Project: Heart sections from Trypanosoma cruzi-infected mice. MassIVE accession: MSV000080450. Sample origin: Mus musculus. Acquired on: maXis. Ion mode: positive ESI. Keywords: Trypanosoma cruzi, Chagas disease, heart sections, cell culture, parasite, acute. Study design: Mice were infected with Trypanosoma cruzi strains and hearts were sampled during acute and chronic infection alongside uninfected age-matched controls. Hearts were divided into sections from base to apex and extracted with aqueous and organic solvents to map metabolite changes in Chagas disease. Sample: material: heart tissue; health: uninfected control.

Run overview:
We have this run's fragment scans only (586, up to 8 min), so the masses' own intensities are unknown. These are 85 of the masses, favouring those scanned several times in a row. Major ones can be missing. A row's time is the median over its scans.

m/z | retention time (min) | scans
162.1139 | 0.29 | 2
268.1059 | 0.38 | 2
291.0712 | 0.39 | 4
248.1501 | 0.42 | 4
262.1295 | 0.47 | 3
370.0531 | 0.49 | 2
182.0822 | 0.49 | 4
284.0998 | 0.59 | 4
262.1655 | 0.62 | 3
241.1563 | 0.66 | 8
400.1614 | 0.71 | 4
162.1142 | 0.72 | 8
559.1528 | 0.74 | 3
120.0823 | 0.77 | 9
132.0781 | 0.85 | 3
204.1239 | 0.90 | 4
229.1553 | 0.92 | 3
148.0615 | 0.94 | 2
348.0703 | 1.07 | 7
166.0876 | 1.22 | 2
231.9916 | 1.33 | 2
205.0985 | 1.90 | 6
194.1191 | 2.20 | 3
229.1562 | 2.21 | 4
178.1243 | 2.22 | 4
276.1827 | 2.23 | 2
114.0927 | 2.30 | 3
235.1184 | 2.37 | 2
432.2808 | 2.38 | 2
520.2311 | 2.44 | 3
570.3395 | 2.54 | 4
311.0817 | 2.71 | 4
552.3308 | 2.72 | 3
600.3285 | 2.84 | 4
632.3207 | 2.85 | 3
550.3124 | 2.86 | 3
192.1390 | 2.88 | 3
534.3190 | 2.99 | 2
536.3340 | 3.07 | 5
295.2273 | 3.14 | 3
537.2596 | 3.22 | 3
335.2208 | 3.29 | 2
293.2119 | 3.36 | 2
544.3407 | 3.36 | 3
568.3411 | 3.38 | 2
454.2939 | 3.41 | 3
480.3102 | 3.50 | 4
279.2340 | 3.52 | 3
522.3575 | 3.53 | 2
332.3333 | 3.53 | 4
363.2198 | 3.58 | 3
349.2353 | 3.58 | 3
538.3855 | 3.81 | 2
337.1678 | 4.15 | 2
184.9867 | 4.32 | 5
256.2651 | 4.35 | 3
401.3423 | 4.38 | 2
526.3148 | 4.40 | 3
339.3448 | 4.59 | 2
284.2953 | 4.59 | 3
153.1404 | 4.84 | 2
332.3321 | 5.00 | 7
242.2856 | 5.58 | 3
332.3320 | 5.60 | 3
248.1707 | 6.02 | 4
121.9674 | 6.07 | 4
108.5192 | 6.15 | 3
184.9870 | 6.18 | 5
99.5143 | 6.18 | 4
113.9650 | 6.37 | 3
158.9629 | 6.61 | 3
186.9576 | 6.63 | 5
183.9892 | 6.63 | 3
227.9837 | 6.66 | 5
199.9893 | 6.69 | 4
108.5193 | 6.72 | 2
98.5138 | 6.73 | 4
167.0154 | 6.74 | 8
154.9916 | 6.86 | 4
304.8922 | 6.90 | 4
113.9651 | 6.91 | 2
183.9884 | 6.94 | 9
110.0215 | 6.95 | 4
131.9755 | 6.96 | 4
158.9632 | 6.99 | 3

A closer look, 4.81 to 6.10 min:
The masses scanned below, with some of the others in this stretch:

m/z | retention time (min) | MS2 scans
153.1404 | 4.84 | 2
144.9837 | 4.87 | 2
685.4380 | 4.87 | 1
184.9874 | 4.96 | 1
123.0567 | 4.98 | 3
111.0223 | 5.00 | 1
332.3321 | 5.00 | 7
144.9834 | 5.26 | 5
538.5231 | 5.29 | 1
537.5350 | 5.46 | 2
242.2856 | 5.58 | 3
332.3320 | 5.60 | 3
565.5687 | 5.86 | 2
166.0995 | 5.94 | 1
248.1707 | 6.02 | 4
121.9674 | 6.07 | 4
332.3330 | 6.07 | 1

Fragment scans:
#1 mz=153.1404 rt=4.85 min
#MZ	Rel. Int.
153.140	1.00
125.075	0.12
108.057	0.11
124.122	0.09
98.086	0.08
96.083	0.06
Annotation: Tentative composition C9H17N2+.

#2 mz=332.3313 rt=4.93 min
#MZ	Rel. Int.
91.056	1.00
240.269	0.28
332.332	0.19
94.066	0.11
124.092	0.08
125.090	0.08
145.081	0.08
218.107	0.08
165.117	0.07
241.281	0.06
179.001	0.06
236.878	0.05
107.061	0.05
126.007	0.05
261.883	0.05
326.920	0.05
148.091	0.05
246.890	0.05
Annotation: Likely Benzyl-dimethyl-tetradecylammonium, CCCCCCCCCCCCCC[N+](C)(C)Cc1ccccc1 or a close isomer (C23H42N, [M]+). Estimated probability 0.83. Likely class: Benzene and substituted derivatives.
Possible structures (probability):
Benzyl-dimethyl-tetradecylammonium, CCCCCCCCCCCCCC[N+](C)(C)Cc1ccccc1 as [M]+ 0.33
N-benzylhexadecan-1-amine, CCCCCCCCCCCCCCCCNCc1ccccc1 as [M+H]+ 0.04
Piptamine(antibiotic), CCCCCCCCCCCCCCCN(C)Cc1ccccc1 as [M+H]+ 0.03
something else 0.60

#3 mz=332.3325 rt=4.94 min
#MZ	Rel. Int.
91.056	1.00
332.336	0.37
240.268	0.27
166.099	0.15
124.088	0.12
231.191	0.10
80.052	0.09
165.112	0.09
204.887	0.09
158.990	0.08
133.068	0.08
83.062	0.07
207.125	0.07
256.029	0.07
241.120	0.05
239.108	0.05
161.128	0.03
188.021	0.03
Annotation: Likely Benzyl-dimethyl-tetradecylammonium, CCCCCCCCCCCCCC[N+](C)(C)Cc1ccccc1 or a close isomer (C23H42N, [M]+). Estimated probability 0.83. Likely class: Benzene and substituted derivatives.
Possible structures (probability):
Benzyl-dimethyl-tetradecylammonium, CCCCCCCCCCCCCC[N+](C)(C)Cc1ccccc1 as [M]+ 0.33
N-benzylhexadecan-1-amine, CCCCCCCCCCCCCCCCNCc1ccccc1 as [M+H]+ 0.05
Piptamine(antibiotic), CCCCCCCCCCCCCCCN(C)Cc1ccccc1 as [M+H]+ 0.04
something else 0.58

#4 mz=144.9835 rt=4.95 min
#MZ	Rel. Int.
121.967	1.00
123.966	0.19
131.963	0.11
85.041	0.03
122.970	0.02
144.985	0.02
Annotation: Tentative composition C5H2N2NaS+. This scan alone may not settle the call. Much of the strong signal is not assigned to this ion.

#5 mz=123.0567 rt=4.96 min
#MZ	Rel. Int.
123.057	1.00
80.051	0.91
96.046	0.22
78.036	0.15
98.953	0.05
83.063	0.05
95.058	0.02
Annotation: Likely Nicotinamide, NC(=O)c1cccnc1 (C6H6N2O, [M+H]+). Estimated probability 0.89. Likely class: Pyridines and derivatives.
Possible structures for C6H6N2O [M+H]+ (probability):
Nicotinamide, NC(=O)c1cccnc1 0.89
something else 0.11

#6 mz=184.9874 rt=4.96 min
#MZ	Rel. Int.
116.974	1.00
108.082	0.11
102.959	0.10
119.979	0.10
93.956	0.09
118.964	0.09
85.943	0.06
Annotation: Likely inorganic or metal-containing ion. Estimated probability 0.80.

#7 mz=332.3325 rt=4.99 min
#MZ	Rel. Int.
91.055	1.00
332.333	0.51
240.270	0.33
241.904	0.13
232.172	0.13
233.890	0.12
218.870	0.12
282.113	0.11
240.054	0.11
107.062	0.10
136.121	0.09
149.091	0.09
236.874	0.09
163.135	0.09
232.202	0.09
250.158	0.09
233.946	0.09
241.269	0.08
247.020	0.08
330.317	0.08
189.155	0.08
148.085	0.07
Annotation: Likely Benzyl-dimethyl-tetradecylammonium, CCCCCCCCCCCCCC[N+](C)(C)Cc1ccccc1 or a close isomer (C23H42N, [M]+). Estimated probability 0.83. Likely class: Benzene and substituted derivatives.
Possible structures (probability):
Benzyl-dimethyl-tetradecylammonium, CCCCCCCCCCCCCC[N+](C)(C)Cc1ccccc1 as [M]+ 0.33
N-benzylhexadecan-1-amine, CCCCCCCCCCCCCCCCNCc1ccccc1 as [M+H]+ 0.05
Piptamine(antibiotic), CCCCCCCCCCCCCCCN(C)Cc1ccccc1 as [M+H]+ 0.04
something else 0.58

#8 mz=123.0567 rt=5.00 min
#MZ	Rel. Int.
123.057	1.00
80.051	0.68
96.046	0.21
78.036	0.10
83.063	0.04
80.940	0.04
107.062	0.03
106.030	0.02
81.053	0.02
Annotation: Likely Nicotinamide, NC(=O)c1cccnc1 (C6H6N2O, [M+H]+). Estimated probability 0.89. Likely class: Pyridines and derivatives.
Possible structures for C6H6N2O [M+H]+ (probability):
Nicotinamide, NC(=O)c1cccnc1 0.89
something else 0.11

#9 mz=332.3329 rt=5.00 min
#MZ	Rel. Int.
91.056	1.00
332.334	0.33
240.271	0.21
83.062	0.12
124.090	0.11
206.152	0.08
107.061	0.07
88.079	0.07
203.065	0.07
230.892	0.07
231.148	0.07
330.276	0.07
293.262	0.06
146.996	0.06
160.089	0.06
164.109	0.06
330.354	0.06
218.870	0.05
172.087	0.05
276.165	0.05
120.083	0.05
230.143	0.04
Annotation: Tentatively Benzyl-dimethyl-tetradecylammonium, CCCCCCCCCCCCCC[N+](C)(C)Cc1ccccc1 or a related isomer (C23H42N, [M]+). Estimated probability 0.57. Likely class: Benzene and substituted derivatives.
Possible structures (probability):
Benzyl-dimethyl-tetradecylammonium, CCCCCCCCCCCCCC[N+](C)(C)Cc1ccccc1 as [M]+ 0.33
N-benzylhexadecan-1-amine, CCCCCCCCCCCCCCCCNCc1ccccc1 as [M+H]+ 0.05
Piptamine(antibiotic), CCCCCCCCCCCCCCCN(C)Cc1ccccc1 as [M+H]+ 0.04
something else 0.58

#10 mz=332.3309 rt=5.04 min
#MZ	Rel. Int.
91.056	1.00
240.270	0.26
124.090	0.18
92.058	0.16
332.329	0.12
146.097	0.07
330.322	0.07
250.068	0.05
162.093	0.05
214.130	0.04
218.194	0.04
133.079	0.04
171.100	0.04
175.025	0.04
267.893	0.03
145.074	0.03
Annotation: Likely Benzyl-dimethyl-tetradecylammonium, CCCCCCCCCCCCCC[N+](C)(C)Cc1ccccc1 or a close isomer (C23H42N, [M]+). Estimated probability 0.76. Likely class: Benzene and substituted derivatives.
Possible structures (probability):
Benzyl-dimethyl-tetradecylammonium, CCCCCCCCCCCCCC[N+](C)(C)Cc1ccccc1 as [M]+ 0.33
N-benzylhexadecan-1-amine, CCCCCCCCCCCCCCCCNCc1ccccc1 as [M+H]+ 0.04
Piptamine(antibiotic), CCCCCCCCCCCCCCCN(C)Cc1ccccc1 as [M+H]+ 0.03
something else 0.60

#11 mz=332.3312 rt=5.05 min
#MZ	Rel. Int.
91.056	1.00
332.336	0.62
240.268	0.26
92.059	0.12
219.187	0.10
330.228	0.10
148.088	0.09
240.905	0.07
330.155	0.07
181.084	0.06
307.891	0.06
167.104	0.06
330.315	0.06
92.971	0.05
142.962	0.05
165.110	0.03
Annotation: Tentatively Benzyl-dimethyl-tetradecylammonium, CCCCCCCCCCCCCC[N+](C)(C)Cc1ccccc1 or a related isomer (C23H42N, [M]+). Estimated probability 0.66. Likely class: Benzene and substituted derivatives.
Possible structures (probability):
Benzyl-dimethyl-tetradecylammonium, CCCCCCCCCCCCCC[N+](C)(C)Cc1ccccc1 as [M]+ 0.33
Piptamine(antibiotic), CCCCCCCCCCCCCCCN(C)Cc1ccccc1 as [M+H]+ 0.04
N-benzylhexadecan-1-amine, CCCCCCCCCCCCCCCCNCc1ccccc1 as [M+H]+ 0.04
something else 0.59

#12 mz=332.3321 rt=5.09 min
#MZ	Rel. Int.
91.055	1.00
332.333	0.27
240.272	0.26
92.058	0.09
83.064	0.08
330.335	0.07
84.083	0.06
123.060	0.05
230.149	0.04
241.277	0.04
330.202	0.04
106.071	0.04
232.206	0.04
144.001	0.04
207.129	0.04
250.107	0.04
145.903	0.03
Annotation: Likely Benzyl-dimethyl-tetradecylammonium, CCCCCCCCCCCCCC[N+](C)(C)Cc1ccccc1 or a close isomer (C23H42N, [M]+). Estimated probability 0.77. Likely class: Benzene and substituted derivatives. This scan alone may not settle the call.
Possible structures (probability):
Benzyl-dimethyl-tetradecylammonium, CCCCCCCCCCCCCC[N+](C)(C)Cc1ccccc1 as [M]+ 0.27
N-benzylhexadecan-1-amine, CCCCCCCCCCCCCCCCNCc1ccccc1 as [M+H]+ 0.04
Piptamine(antibiotic), CCCCCCCCCCCCCCCN(C)Cc1ccccc1 as [M+H]+ 0.04
something else 0.65

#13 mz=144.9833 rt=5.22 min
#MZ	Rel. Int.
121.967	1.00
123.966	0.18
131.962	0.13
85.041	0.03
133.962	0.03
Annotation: Tentative composition C5H2N2NaS+. This scan alone may not settle the call. Much of the strong signal is not assigned to this ion.

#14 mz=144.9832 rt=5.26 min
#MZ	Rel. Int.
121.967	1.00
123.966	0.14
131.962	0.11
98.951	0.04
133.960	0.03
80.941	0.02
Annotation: Tentative composition C5H2N2NaS+. This scan alone may not settle the call. Much of the strong signal is not assigned to this ion.

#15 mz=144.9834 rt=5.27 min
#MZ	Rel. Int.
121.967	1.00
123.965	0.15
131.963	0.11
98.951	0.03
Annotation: Tentative composition C5H2N2NaS+. This scan alone may not settle the call. Much of the strong signal is not assigned to this ion.

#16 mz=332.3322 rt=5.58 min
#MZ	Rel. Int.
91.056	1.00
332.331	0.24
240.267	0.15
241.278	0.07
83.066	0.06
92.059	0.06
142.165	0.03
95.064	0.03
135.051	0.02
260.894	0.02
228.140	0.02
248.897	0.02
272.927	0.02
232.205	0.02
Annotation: Likely Benzyl-dimethyl-tetradecylammonium, CCCCCCCCCCCCCC[N+](C)(C)Cc1ccccc1 or a close isomer (C23H42N, [M]+). Estimated probability 0.74. Likely class: Benzene and substituted derivatives. This scan alone may not settle the call.
Possible structures (probability):
Benzyl-dimethyl-tetradecylammonium, CCCCCCCCCCCCCC[N+](C)(C)Cc1ccccc1 as [M]+ 0.28
N-benzylhexadecan-1-amine, CCCCCCCCCCCCCCCCNCc1ccccc1 as [M+H]+ 0.03
Piptamine(antibiotic), CCCCCCCCCCCCCCCN(C)Cc1ccccc1 as [M+H]+ 0.03
something else 0.66

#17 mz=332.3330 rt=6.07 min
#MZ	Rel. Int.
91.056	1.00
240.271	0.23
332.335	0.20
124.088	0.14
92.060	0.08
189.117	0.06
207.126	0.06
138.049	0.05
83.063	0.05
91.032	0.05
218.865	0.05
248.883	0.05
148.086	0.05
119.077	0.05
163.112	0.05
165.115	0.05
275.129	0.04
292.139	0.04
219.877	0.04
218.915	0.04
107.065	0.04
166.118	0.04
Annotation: Tentatively Benzyl-dimethyl-tetradecylammonium, CCCCCCCCCCCCCC[N+](C)(C)Cc1ccccc1 or a related isomer (C23H42N, [M]+). Estimated probability 0.56. Likely class: Benzene and substituted derivatives.

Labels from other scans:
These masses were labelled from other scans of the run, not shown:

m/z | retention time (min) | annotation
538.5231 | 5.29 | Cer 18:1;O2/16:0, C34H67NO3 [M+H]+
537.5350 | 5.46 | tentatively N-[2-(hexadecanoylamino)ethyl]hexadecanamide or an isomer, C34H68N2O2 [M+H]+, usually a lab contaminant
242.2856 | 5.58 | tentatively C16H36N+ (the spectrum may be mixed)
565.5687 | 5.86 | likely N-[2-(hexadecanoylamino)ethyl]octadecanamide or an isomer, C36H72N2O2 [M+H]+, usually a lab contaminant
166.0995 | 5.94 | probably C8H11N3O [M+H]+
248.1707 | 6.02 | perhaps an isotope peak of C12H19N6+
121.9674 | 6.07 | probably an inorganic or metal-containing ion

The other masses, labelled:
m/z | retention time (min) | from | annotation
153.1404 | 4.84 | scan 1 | tentatively C9H17N2+
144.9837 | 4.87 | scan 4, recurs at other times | tentatively C5H2N2NaS+ (the spectrum may be mixed) (perhaps background, or a peak's tail)
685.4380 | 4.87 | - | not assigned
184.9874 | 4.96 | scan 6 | probably an inorganic or metal-containing ion
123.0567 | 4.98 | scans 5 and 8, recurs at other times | likely Nicotinamide, C6H6N2O [M+H]+ (perhaps background, or a peak's tail)
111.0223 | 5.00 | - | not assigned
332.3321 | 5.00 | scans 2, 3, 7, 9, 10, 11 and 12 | likely Benzyl-dimethyl-tetradecylammonium or an isomer, C23H42N [M]+, usually a lab contaminant
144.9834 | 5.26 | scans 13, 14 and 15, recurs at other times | tentatively C5H2N2NaS+ (the spectrum may be mixed) (perhaps background, or a peak's tail)
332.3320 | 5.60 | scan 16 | likely Benzyl-dimethyl-tetradecylammonium or an isomer, C23H42N [M]+, usually a lab contaminant
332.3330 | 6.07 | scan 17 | tentatively Benzyl-dimethyl-tetradecylammonium or an isomer, C23H42N [M]+, usually a lab contaminant